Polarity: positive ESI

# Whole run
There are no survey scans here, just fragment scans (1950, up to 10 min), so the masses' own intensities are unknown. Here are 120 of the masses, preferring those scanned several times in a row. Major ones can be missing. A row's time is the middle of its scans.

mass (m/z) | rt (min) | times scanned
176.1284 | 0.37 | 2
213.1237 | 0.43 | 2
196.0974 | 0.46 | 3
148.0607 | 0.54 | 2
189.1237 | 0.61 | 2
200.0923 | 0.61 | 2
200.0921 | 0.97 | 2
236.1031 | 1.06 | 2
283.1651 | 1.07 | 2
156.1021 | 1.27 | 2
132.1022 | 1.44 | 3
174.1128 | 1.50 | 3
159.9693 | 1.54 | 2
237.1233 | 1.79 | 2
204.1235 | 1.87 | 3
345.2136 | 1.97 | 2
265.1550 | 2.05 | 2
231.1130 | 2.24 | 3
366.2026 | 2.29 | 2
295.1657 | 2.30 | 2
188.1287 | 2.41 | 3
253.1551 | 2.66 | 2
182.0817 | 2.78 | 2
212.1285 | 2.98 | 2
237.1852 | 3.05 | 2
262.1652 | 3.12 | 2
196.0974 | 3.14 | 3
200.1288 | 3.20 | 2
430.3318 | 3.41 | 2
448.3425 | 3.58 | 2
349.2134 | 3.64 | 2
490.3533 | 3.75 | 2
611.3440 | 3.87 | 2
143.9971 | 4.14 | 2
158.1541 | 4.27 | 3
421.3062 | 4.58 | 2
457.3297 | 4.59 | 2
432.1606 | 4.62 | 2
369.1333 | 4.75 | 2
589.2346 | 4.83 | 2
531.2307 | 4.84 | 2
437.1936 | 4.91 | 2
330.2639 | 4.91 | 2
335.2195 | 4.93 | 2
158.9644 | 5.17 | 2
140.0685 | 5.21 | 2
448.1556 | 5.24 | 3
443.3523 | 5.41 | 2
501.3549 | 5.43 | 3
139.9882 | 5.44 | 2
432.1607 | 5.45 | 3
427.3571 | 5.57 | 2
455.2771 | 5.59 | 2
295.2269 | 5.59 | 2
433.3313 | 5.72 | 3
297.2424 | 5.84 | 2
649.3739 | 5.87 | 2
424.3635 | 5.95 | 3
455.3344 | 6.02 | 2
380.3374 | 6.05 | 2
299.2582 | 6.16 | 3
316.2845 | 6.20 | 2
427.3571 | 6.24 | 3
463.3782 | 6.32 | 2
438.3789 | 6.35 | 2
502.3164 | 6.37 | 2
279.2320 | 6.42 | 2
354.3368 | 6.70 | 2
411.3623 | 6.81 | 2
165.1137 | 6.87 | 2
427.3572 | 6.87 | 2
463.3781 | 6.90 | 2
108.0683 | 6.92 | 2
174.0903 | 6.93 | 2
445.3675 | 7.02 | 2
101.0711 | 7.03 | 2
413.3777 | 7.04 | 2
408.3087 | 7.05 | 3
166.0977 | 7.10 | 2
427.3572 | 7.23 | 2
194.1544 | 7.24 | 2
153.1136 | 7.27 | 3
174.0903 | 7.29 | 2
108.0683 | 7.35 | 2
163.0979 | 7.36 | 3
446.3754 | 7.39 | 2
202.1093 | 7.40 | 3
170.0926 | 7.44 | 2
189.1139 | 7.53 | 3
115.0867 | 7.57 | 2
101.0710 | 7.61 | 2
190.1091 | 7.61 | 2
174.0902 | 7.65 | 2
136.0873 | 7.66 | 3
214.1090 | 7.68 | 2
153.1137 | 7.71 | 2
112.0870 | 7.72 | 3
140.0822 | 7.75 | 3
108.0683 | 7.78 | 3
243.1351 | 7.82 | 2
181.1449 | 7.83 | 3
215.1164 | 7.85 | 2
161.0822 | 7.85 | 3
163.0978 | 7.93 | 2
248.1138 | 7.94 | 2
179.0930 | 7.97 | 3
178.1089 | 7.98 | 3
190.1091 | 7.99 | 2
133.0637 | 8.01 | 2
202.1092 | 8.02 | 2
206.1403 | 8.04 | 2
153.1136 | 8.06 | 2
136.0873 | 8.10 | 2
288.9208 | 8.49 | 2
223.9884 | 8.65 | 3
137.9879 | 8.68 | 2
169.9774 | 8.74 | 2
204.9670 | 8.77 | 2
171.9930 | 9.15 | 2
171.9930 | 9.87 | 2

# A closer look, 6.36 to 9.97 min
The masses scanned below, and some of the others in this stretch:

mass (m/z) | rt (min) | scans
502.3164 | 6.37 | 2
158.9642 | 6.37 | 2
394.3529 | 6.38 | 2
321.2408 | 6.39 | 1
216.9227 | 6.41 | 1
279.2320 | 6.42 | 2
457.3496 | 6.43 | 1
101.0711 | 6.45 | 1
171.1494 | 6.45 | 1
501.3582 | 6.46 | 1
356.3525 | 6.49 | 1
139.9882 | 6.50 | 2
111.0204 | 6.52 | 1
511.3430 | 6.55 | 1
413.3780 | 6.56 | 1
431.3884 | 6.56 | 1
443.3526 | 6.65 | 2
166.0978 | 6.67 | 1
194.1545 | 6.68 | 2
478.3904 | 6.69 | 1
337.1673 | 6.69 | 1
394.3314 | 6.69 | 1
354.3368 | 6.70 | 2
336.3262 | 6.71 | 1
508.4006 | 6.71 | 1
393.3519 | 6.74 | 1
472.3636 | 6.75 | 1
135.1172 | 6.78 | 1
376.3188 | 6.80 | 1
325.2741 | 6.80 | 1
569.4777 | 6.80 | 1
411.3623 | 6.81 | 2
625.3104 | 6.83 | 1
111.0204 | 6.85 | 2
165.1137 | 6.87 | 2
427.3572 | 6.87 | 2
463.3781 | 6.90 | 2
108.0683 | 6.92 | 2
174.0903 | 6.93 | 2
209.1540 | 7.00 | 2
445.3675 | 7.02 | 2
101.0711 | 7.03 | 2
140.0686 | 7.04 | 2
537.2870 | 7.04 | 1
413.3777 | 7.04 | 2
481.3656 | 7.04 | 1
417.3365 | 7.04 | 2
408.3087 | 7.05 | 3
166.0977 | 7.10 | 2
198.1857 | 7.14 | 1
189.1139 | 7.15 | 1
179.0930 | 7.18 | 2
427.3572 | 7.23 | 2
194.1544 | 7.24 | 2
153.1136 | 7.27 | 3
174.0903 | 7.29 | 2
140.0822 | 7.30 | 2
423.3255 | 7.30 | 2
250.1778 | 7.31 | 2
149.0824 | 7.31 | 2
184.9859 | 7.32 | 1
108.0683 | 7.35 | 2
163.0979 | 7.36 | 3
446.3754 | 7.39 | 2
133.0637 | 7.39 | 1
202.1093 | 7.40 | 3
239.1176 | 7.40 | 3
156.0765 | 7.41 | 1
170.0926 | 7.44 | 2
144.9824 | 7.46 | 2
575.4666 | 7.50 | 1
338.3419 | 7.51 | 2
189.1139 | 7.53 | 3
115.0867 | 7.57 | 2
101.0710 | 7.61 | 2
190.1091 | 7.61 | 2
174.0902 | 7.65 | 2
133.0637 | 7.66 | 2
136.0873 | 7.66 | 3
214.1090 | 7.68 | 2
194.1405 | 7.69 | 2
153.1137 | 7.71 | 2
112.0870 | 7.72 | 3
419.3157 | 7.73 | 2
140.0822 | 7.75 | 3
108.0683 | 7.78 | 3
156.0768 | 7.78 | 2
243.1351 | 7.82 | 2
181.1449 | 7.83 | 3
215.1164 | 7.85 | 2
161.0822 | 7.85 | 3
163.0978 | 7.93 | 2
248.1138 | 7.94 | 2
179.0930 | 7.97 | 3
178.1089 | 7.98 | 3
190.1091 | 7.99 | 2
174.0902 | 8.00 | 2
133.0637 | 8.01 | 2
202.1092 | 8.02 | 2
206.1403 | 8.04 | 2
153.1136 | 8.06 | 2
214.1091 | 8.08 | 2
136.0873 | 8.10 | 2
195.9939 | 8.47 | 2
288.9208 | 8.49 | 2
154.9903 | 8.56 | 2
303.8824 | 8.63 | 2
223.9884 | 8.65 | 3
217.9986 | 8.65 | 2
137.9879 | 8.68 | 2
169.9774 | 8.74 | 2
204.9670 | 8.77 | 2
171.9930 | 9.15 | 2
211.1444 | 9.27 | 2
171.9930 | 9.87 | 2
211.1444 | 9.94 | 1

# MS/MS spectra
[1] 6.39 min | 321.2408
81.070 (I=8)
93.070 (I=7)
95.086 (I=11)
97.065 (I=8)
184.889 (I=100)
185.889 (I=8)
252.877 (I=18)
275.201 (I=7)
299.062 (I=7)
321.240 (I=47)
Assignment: Ion formula probably C18H34NaO3+. Another ion of the same compound would help confirm this. Some main peaks are unassigned, so the spectrum may be mixed.

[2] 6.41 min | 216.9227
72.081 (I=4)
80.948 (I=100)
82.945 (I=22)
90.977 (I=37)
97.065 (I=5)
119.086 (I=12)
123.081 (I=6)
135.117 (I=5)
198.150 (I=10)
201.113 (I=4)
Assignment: Likely salt cluster ion: C2O2ClF3Na3+. Estimated probability 0.97.

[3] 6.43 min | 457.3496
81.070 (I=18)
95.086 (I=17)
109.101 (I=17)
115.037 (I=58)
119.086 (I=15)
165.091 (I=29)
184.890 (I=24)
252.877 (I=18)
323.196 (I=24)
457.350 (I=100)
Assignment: Small ions: 165.091 C10H13O2+, 119.086 C9H11+, 109.101 C8H13+, 95.086 C7H11+, 81.070 C6H9+. No formula scored well. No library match.

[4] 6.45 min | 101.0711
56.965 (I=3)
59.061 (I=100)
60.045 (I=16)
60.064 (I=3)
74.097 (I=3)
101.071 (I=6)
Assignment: Likely formula C4H8N2O ([M+H]+, ion C4H9N2O+). Estimated probability 0.79.
Chance of each structure for C4H8N2O [M+H]+:
- N-(1-aminoethenyl)acetamide, C=C(N)NC(C)=O (19%)
- N-(methyliminomethyl)acetamide, CN=CNC(C)=O (7%)
- not listed (74%)
Assigned peaks:
- 101.071 = C4H9N2O+ (precursor)
- 60.045 = C2H6NO+
- 59.061 = C2H7N2+

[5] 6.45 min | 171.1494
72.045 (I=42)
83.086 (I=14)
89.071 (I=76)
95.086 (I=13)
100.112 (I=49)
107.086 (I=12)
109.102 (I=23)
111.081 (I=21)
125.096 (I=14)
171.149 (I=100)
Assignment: Likely formula C9H18N2O ([M+H]+, ion C9H19N2O+). Estimated probability 0.82.
Assigned peaks:
- 171.149 = C9H19N2O+ (precursor)
- 125.096 = C8H13O+
- 111.081 = C7H11O+
- 109.102 = C8H13+
- 107.086 = C8H11+
- 100.112 = C6H14N+
- 95.086 = C7H11+
- 89.071 = C3H9N2O+
- 83.086 = C6H11+
- 72.045 = C3H6NO+

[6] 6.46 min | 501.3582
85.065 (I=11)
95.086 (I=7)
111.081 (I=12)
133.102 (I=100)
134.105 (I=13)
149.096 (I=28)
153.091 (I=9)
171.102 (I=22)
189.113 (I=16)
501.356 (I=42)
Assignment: Tentative formulas, best first: C31H49O5+, score 0.80. Assuming C31H49O5+: peaks explained: 189.113 C9H17O4+, 171.102 C9H15O3+, 153.091 C9H13O2+, 149.096 C10H13O+, 133.102 C10H13+, 111.081 C7H11O+, 95.086 C7H11+, 85.065 C5H9O+. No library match.

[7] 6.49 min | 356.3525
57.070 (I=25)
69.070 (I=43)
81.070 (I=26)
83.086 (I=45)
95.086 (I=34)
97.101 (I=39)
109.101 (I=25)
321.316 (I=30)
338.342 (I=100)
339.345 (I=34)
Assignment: Likely formula C22H45NO2 ([M+H]+, ion C22H46NO2+). Estimated probability 0.92. Likely class: Fatty Acyls.
Assigned peaks:
- 338.342 = C22H44NO+
- 321.316 = C22H41O+
- 109.101 = C8H13+
- 97.101 = C7H13+
- 95.086 = C7H11+
- 83.086 = C6H11+
- 81.070 = C6H9+
- 69.070 = C5H9+
- 57.070 = C4H9+

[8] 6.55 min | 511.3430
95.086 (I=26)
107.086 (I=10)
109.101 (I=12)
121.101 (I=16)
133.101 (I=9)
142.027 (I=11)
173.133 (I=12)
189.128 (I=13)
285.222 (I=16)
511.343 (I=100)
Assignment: Small ions: 173.133 C13H17+, 133.101 C10H13+, 121.101 C9H13+, 109.101 C8H13+, 107.086 C8H11+, 95.086 C7H11+. No formula scored well. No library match. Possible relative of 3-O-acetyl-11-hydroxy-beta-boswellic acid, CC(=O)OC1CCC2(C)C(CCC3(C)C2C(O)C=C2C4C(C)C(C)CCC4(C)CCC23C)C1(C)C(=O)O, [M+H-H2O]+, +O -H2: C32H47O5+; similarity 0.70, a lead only.

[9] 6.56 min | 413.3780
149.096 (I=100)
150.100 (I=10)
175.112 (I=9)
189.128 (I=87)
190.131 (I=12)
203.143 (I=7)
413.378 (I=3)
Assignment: Composition C29H49O+; not identified further. Estimated probability 1.00. Likely class: Prenol lipids.
Assigned peaks:
- 413.378 = C29H49O+ (precursor)
- 203.143 = C14H19O+
- 189.128 = C13H17O+
- 175.112 = C12H15O+
- 149.096 = C10H13O+

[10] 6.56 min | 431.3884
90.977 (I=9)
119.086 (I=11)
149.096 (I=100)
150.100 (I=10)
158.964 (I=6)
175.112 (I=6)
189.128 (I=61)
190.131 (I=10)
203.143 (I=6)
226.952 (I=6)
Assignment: Composition C29H51O2+; not identified further. Estimated probability 0.96.
Assigned peaks:
- 203.143 = C14H19O+
- 189.128 = C13H17O+
- 175.112 = C12H15O+
- 149.096 = C10H13O+
- 119.086 = C9H11+

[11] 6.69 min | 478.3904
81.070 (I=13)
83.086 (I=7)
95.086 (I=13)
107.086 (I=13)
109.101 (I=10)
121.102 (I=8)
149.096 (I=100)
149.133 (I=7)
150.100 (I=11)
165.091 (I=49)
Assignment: Tentatively 13'-carboxy-alpha-tocopherol, Cc1c(C)c2c(c(C)c1O)CCC(C)(CCCC(C)CCCC(C)CCCC(C)C(=O)O)O2 or a related isomer (C29H48O4, [M+NH4]+). Estimated probability 0.50. Likely class: Prenol lipids.
Assigned peaks:
- 165.091 = C10H13O2+
- 149.133 = C11H17+
- 149.096 = C10H13O+
- 121.102 = C9H13+
- 109.101 = C8H13+
- 107.086 = C8H11+
- 95.086 = C7H11+
- 83.086 = C6H11+
- 81.070 = C6H9+

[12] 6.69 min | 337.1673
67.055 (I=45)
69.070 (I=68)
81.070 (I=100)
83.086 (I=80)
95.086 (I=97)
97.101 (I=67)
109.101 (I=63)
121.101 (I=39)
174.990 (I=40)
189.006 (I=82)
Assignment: Reads as metal adduct ion. This scan alone may not settle the call. Estimated probability 0.86.

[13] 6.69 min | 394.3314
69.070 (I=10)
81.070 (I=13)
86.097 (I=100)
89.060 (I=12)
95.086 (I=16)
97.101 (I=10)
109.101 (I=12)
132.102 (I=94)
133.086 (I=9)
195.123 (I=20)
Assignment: Tentative: FA 18:2 amide of leucine (C24H43NO3, [M+H]+). Belongs to N-acyl amide.
Assigned peaks:
- 132.102 = C6H14NO2+
- 109.101 = C8H13+
- 97.101 = C7H13+
- 95.086 = C7H11+
- 86.097 = C5H12N+
- 81.070 = C6H9+

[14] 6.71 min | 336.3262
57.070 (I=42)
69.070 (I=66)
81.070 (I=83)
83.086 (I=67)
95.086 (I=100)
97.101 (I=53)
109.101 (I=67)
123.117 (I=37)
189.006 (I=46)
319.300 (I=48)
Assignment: A weak lead: FA 22:2 amide, C22H41NO, [M+H]+. Estimated probability 0.60.
Assigned peaks:
- 319.300 = C22H39O+
- 123.117 = C9H15+
- 109.101 = C8H13+
- 97.101 = C7H13+
- 95.086 = C7H11+
- 83.086 = C6H11+
- 81.070 = C6H9+
- 69.070 = C5H9+
- 57.070 = C4H9+

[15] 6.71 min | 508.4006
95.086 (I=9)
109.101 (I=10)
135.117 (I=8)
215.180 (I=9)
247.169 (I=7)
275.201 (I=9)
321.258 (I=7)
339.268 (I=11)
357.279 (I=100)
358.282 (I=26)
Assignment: Likely formula C30H50O5 ([M+NH4]+, ion C30H54NO5+). Some main peaks are unassigned, so the spectrum may be mixed.

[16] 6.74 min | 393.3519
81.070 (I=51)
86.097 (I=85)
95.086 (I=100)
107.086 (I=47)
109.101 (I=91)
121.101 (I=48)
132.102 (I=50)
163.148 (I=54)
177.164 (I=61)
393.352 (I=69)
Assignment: Small ions: 163.148 C12H19+, 132.102 C6H14NO2+, 121.101 C9H13+, 109.101 C8H13+, 107.086 C8H11+, 95.086 C7H11+, 86.097 C5H12N+, 81.070 C6H9+. Commonly read as 86.097 (leucine or isoleucine immonium), though other structures fit. No formula scored well. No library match.

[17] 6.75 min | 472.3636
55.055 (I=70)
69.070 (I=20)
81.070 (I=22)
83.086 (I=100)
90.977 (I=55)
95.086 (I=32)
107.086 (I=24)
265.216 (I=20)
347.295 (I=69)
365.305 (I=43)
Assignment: Ion formula probably C26H50NO6+. Estimated probability 0.53.
Assigned peaks:
- 365.305 = C23H41O3+
- 347.295 = C23H39O2+
- 265.216 = C17H29O2+
- 107.086 = C8H11+
- 95.086 = C7H11+
- 83.086 = C6H11+
- 81.070 = C6H9+
- 69.070 = C5H9+
- 55.055 = C4H7+

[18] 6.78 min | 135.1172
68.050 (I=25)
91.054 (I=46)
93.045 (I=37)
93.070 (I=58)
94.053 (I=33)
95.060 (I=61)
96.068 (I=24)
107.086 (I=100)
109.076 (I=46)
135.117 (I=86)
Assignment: Composition C10H15+; not identified further.

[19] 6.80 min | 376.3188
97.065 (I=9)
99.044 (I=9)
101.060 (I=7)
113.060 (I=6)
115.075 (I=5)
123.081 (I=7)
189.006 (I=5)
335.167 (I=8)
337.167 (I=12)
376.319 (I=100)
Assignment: Composition C22H43NNaO2+; not identified further. Another ion of the same compound would help confirm this. Estimated probability 0.97.
Assigned peaks:
- 376.319 = C22H43NNaO2+ (precursor)
- 123.081 = C8H11O+
- 115.075 = C6H11O2+
- 113.060 = C6H9O2+
- 101.060 = C5H9O2+
- 99.044 = C5H7O2+
- 97.065 = C6H9O+

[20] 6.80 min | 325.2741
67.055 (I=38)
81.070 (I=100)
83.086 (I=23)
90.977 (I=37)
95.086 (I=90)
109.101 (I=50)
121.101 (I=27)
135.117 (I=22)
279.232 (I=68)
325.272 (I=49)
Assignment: Likely formula C20H36O3 ([M+H]+, ion C20H37O3+). Estimated probability 0.83. Likely class: Fatty Acyls.
Assigned peaks:
- 325.272 = C20H37O3+ (precursor)
- 279.232 = C18H31O2+
- 135.117 = C10H15+
- 121.101 = C9H13+
- 109.101 = C8H13+
- 95.086 = C7H11+
- 83.086 = C6H11+
- 81.070 = C6H9+
- 67.055 = C5H7+

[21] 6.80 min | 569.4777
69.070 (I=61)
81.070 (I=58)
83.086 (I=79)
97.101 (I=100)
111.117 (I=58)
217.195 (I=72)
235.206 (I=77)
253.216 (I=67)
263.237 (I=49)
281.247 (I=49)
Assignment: Likely formula C34H64O6 ([M+H]+, ion C34H65O6+). Estimated probability 0.84.
Assigned peaks:
- 281.247 = C18H33O2+
- 263.237 = C18H31O+
- 253.216 = C16H29O2+
- 235.206 = C16H27O+
- 217.195 = C16H25+
- 111.117 = C8H15+
- 97.101 = C7H13+
- 83.086 = C6H11+
- 81.070 = C6H9+
- 69.070 = C5H9+

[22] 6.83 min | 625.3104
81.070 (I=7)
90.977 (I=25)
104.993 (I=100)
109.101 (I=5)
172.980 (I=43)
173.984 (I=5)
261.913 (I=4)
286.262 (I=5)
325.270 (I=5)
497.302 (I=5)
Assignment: Ion formula probably C29H45N4O11+. The call may need more than this one scan. Estimated probability 0.52.
Assigned peaks:
- 109.101 = C8H13+
- 81.070 = C6H9+

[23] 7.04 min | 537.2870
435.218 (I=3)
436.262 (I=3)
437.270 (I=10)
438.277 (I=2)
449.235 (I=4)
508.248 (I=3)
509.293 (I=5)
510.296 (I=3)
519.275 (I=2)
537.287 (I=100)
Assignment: Mass differences fit CO to 509.293. No formula scored well. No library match.

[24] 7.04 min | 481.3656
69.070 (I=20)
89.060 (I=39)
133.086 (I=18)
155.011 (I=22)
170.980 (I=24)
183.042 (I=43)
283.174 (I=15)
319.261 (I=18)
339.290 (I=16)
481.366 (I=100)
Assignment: Small ions: 133.086 C6H13O3+, 89.060 C4H9O2+, 69.070 C5H9+. Commonly read as 133.086 (polyethylene glycol unit), 89.060 (polyethylene glycol unit), though other structures fit. No formula scored well. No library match.

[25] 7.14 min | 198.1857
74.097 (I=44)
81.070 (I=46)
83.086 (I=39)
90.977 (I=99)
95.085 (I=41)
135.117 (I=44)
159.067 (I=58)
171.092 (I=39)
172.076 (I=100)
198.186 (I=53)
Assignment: Likely formula C12H23NO ([M+H]+, ion C12H24NO+). This scan alone may not settle the call. Estimated probability 0.81.
Assigned peaks:
- 198.186 = C12H24NO+ (precursor)
- 135.117 = C10H15+
- 95.085 = C7H11+
- 83.086 = C6H11+
- 81.070 = C6H9+
- 74.097 = C4H12N+

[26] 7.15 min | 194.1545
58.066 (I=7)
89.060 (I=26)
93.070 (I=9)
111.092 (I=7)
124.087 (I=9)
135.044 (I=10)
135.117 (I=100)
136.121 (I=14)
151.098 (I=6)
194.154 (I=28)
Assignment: Ion formula probably C12H20NO+. Another ion of the same compound would help confirm this. Estimated probability 0.71.
Assigned peaks:
- 194.154 = C12H20NO+ (precursor)
- 135.117 = C10H15+
- 93.070 = C7H9+
- 58.066 = C3H8N+

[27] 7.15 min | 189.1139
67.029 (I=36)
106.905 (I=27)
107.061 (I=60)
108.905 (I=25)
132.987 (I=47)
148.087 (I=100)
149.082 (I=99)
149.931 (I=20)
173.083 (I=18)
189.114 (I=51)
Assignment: Ion formula probably C10H13N4+. Estimated probability 0.69.
Assigned peaks:
- 189.114 = C10H13N4+ (precursor)
- 173.083 = C9H9N4+
- 149.082 = C7H9N4+
- 148.087 = C8H10N3+
- 107.061 = C6H7N2+
- 67.029 = C3H3N2+

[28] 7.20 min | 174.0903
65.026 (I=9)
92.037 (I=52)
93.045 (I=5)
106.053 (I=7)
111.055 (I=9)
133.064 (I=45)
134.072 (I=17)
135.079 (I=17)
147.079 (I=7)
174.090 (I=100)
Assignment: Mass differences fit HCN to 147.079. Small ions: 134.072 C7H8N3+. No formula scored well. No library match.

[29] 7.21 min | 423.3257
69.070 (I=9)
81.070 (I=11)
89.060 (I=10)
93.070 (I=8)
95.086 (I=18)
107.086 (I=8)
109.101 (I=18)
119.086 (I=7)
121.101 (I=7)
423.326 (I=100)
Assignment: Ion formula probably C29H43O2+. Estimated probability 0.80.
Chance of each structure for C29H42O2 [M+H]+:
- C=CC=C(C=CC)CCC(=O)C1CCC2C3CC=C4CC(O)CCC4(C)C3CCC12C (4%)
- CC(C)(C)OC1CCC2(C)C(=CCC3C2CCC2(C)C(Oc4ccccc4)CCC32)C1 (4%)
- C=C1CC(CC(C)C2CCC3C(=CC=C4CC(C)C(=C)C(C)C4)CCCC32C)OC1=O (3%)
- not listed (89%)
Assigned peaks:
- 423.326 = C29H43O2+ (precursor)
- 121.101 = C9H13+
- 119.086 = C9H11+
- 109.101 = C8H13+
- 107.086 = C8H11+
- 95.086 = C7H11+
- 93.070 = C7H9+
- 81.070 = C6H9+
- 69.070 = C5H9+

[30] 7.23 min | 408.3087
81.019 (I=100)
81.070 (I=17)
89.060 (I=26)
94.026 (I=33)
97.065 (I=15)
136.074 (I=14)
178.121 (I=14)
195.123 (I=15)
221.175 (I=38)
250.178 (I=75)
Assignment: Ion formula probably C22H43NNaO4+. Another ion of the same compound would help confirm this. Estimated probability 0.72.
Assigned peaks:
- 250.178 = C13H25NNaO2+
- 221.175 = C11H25O4+
- 178.121 = C9H17NNaO+
- 136.074 = C6H11NNaO+
- 97.065 = C6H9O+
- 94.026 = C3H5NNaO+
- 81.070 = C6H9+

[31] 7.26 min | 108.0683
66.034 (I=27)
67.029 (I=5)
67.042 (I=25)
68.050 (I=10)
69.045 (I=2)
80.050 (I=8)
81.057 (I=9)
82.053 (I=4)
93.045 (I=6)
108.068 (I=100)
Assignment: Mass differences fit HCN to 81.057. Small ions: 93.045 C5H5N2+, 80.050 C5H6N+, 69.045 C3H5N2+, 68.050 C4H6N+, 67.029 C3H3N2+, 66.034 C4H4N+. No formula scored well. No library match.

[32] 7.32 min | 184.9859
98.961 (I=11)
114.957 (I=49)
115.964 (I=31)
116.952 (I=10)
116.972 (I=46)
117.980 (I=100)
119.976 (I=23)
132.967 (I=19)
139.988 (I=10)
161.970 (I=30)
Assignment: Reads as inorganic or metal-containing ion. This scan alone may not settle the call. Estimated probability 0.78.

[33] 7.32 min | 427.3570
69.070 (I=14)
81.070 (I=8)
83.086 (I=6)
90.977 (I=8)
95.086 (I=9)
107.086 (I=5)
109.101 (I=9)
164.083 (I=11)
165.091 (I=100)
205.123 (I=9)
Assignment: Likely formula C29H46O2 ([M+H]+, ion C29H47O2+). Estimated probability 0.82. Likely class: Prenol lipids.
Chance of each structure for C29H46O2 [M+H]+:
- CC(C)=CCCC(C)=CCCC(C)CCCC1(C)CCc2c(C)c(O)c(C)c(C)c2O1 (49%)
- not listed (51%)
Assigned peaks:
- 205.123 = C13H17O2+
- 165.091 = C10H13O2+
- 164.083 = C10H12O2+•
- 109.101 = C8H13+
- 107.086 = C8H11+
- 95.086 = C7H11+
- 83.086 = C6H11+
- 81.070 = C6H9+
- 69.070 = C5H9+

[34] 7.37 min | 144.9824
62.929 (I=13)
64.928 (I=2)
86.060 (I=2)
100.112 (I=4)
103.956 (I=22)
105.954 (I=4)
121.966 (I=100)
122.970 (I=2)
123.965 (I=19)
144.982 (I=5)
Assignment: Reads as inorganic or metal-containing ion. Estimated probability 0.80.

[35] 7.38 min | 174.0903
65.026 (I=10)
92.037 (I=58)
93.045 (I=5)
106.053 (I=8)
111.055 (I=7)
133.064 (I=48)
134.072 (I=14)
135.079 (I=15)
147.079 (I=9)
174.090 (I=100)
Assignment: Mass differences fit HCN to 147.079. Small ions: 134.072 C7H8N3+. No formula scored well. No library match.

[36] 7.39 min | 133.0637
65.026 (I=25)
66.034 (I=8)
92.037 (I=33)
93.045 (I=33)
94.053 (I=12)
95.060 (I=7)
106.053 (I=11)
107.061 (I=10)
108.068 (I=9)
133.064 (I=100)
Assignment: Mass differences fit HCN to 106.053. Small ions: 93.045 C5H5N2+, 66.034 C4H4N+. No formula scored well. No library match.

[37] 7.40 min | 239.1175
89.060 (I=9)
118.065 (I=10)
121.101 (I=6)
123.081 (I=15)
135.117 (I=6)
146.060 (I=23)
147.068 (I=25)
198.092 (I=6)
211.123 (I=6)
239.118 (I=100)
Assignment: Ion formula probably C15H15N2O+. This scan alone may not settle the call. Estimated probability 0.84.
Assigned peaks:
- 239.118 = C15H15N2O+ (precursor)
- 211.123 = C14H15N2+
- 198.092 = C13H12NO+
- 147.068 = C9H9NO+•
- 146.060 = C9H8NO+
- 123.081 = C8H11O+
- 118.065 = C8H8N+

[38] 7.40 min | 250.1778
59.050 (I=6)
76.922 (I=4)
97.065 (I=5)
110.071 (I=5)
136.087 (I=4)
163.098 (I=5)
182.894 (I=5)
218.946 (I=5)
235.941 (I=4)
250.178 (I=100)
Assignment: Composition C13H25NNaO2+; not identified further. Another ion of the same compound would help confirm this.

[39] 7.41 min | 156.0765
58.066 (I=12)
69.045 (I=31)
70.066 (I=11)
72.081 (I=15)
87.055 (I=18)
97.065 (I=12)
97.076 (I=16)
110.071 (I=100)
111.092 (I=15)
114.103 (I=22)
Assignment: [M+H]+ of C6H9N3O2; best candidate, uncertain: histidine, NC(Cc1c[nH]cn1)C(=O)O. Estimated probability 0.62.
Chance of each structure for C6H9N3O2 [M+H]+:
- histidine, NC(Cc1c[nH]cn1)C(=O)O (62%)
- not listed (38%)
Assigned peaks:
- 110.071 = C5H8N3+
- 97.076 = C5H9N2+
- 87.055 = C3H7N2O+
- 72.081 = C4H10N+
- 70.066 = C4H8N+
- 69.045 = C3H5N2+
- 58.066 = C3H8N+

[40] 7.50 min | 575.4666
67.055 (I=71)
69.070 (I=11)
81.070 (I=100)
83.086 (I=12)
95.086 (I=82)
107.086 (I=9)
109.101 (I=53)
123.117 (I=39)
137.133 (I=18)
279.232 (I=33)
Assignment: Ion formula probably C36H63O5+. The call may need more than this one scan. Estimated probability 0.66.
Assigned peaks:
- 279.232 = C18H31O2+
- 137.133 = C10H17+
- 123.117 = C9H15+
- 109.101 = C8H13+
- 107.086 = C8H11+
- 95.086 = C7H11+
- 83.086 = C6H11+
- 81.070 = C6H9+
- 69.070 = C5H9+
- 67.055 = C5H7+

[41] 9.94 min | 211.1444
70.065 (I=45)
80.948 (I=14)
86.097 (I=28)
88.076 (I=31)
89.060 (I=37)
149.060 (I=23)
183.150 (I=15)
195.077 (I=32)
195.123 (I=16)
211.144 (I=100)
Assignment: Likely formula C11H18N2O2 ([M+H]+, ion C11H19N2O2+). This scan alone may not settle the call. Estimated probability 0.93.
Chance of each structure for C11H18N2O2 [M+H]+:
- Cyclo(proline-leucine), CC(C)CC1NC(=O)C2CCCN2C1=O (40%)
- CC(C)CC1C(=O)NC2CCCN2C1=O (4%)
- not listed (56%)
Assigned peaks:
- 211.144 = C11H19N2O2+ (precursor)
- 183.150 = C10H19N2O+
- 88.076 = C4H10NO+
- 86.097 = C5H12N+
- 70.065 = C4H8N+

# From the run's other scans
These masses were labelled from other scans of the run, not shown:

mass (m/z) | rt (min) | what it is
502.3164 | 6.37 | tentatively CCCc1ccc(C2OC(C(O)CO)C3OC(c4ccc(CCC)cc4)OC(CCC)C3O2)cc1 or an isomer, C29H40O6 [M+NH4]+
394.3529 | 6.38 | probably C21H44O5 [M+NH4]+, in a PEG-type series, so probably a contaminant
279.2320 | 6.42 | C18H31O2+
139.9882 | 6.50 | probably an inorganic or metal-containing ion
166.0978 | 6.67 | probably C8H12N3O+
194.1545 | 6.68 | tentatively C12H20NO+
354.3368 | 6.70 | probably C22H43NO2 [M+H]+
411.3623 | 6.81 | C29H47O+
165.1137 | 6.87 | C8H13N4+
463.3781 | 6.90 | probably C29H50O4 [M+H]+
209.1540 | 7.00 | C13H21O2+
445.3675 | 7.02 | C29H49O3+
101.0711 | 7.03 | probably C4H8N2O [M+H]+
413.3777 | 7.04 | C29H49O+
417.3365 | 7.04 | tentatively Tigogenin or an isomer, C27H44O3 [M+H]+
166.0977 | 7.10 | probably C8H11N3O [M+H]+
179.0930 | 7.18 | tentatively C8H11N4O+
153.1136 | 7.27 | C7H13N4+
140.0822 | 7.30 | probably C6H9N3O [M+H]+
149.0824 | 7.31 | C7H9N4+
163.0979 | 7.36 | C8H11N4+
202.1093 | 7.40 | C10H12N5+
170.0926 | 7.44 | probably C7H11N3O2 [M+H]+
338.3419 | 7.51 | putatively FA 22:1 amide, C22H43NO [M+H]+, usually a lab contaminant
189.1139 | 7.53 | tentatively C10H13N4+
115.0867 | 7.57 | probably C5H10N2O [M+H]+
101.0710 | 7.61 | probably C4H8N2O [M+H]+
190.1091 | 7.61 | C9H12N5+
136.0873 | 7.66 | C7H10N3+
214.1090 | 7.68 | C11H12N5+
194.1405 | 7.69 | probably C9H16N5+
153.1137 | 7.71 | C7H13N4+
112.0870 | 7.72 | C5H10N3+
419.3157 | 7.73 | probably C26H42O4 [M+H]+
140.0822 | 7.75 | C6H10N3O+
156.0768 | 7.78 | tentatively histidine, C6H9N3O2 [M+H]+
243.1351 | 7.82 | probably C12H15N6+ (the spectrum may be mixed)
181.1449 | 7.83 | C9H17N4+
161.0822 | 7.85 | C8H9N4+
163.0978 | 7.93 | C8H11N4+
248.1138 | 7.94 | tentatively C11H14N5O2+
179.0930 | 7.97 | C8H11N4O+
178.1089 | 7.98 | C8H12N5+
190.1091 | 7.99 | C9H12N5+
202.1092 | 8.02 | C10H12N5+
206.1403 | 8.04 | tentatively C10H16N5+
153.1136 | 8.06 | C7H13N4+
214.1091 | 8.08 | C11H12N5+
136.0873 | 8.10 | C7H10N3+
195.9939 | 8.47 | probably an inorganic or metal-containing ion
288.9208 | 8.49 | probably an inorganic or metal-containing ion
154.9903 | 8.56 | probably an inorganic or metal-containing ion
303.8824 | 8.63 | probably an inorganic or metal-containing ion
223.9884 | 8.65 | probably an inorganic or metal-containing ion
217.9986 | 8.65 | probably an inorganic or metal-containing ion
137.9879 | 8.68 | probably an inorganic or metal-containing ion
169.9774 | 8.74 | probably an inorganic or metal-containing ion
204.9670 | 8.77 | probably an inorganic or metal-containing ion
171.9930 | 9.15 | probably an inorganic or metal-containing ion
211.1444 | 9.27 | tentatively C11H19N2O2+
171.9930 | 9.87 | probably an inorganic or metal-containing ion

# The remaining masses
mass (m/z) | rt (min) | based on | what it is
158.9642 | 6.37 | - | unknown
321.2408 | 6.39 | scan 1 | tentatively C18H34NaO3+ (the spectrum may be mixed)
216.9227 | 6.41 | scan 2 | probably a salt cluster ion
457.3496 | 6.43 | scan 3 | unknown
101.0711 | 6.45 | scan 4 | probably C4H8N2O [M+H]+
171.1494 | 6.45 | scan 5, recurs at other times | probably C9H18N2O [M+H]+ (perhaps background, or a peak's tail)
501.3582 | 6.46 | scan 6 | unknown
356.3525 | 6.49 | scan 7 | probably C22H45NO2 [M+H]+
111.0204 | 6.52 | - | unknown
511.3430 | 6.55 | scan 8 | unknown
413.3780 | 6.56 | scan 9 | C29H49O+
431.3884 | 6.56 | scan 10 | C29H51O2+
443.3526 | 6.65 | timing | probably [M+H-H2O]+ of the molecule that gives 478.3904 (tentatively 13'-carboxy-alpha-tocopherol or an isomer)
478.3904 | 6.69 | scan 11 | tentatively 13'-carboxy-alpha-tocopherol or an isomer, C29H48O4 [M+NH4]+
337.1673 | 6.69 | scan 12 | probably a metal adduct ion
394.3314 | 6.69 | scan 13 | tentatively FA 18:2 amide of leucine or an isomer, C24H43NO3 [M+H]+
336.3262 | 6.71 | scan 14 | tentatively FA 22:2 amide, C22H41NO [M+H]+, usually a lab contaminant
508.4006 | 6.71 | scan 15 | probably C30H50O5 [M+NH4]+ (the spectrum may be mixed)
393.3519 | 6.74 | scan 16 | unknown
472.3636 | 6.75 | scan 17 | tentatively C26H50NO6+
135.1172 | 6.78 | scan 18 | probably C10H15+
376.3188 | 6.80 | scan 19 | probably C22H43NNaO2+
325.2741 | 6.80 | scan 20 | probably C20H36O3 [M+H]+
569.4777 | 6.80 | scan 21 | probably C34H64O6 [M+H]+
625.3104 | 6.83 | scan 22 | tentatively C29H45N4O11+
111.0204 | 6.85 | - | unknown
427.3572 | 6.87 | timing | probably [M+H-2H2O]+ of the molecule that gives 463.3781 (C29H50O4)
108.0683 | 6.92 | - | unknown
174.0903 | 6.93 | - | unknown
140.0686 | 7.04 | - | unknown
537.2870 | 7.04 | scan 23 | unknown
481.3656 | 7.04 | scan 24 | unknown
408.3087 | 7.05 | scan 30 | tentatively C22H43NNaO4+
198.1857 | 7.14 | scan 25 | probably C12H23NO [M+H]+
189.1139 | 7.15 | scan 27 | tentatively C10H13N4+
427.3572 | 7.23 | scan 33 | probably C29H46O2 [M+H]+
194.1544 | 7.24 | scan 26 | tentatively C12H20NO+
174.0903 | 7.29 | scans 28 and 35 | unknown
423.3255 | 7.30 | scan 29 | tentatively C29H43O2+
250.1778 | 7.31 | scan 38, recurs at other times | probably C13H25NNaO2+ (perhaps background, or a peak's tail)
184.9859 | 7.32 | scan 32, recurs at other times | probably an inorganic or metal-containing ion (perhaps background, or a peak's tail)
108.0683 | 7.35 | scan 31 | unknown
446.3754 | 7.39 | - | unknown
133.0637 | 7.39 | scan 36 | unknown
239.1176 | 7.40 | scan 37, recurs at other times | tentatively C15H15N2O+ (perhaps background, or a peak's tail)
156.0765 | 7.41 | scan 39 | tentatively histidine, C6H9N3O2 [M+H]+
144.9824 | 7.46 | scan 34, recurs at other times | probably an inorganic or metal-containing ion (perhaps background, or a peak's tail)
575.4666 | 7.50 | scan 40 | tentatively C36H63O5+
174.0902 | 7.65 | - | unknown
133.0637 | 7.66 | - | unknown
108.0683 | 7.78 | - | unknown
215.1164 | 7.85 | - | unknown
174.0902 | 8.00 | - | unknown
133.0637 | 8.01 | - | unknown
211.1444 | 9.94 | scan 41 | probably C11H18N2O2 [M+H]+

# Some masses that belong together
- At 6.69 min, 2 masses probably come from one molecule, tentatively 13'-carboxy-alpha-tocopherol or an isomer (C29H48O4): 478.3904 [M+NH4]+ and 443.3526 [M+H-H2O]+.
- At 6.90 min, 2 masses probably come from one molecule, C29H50O4: 463.3781 [M+H]+ and 427.3572 [M+H-2H2O]+.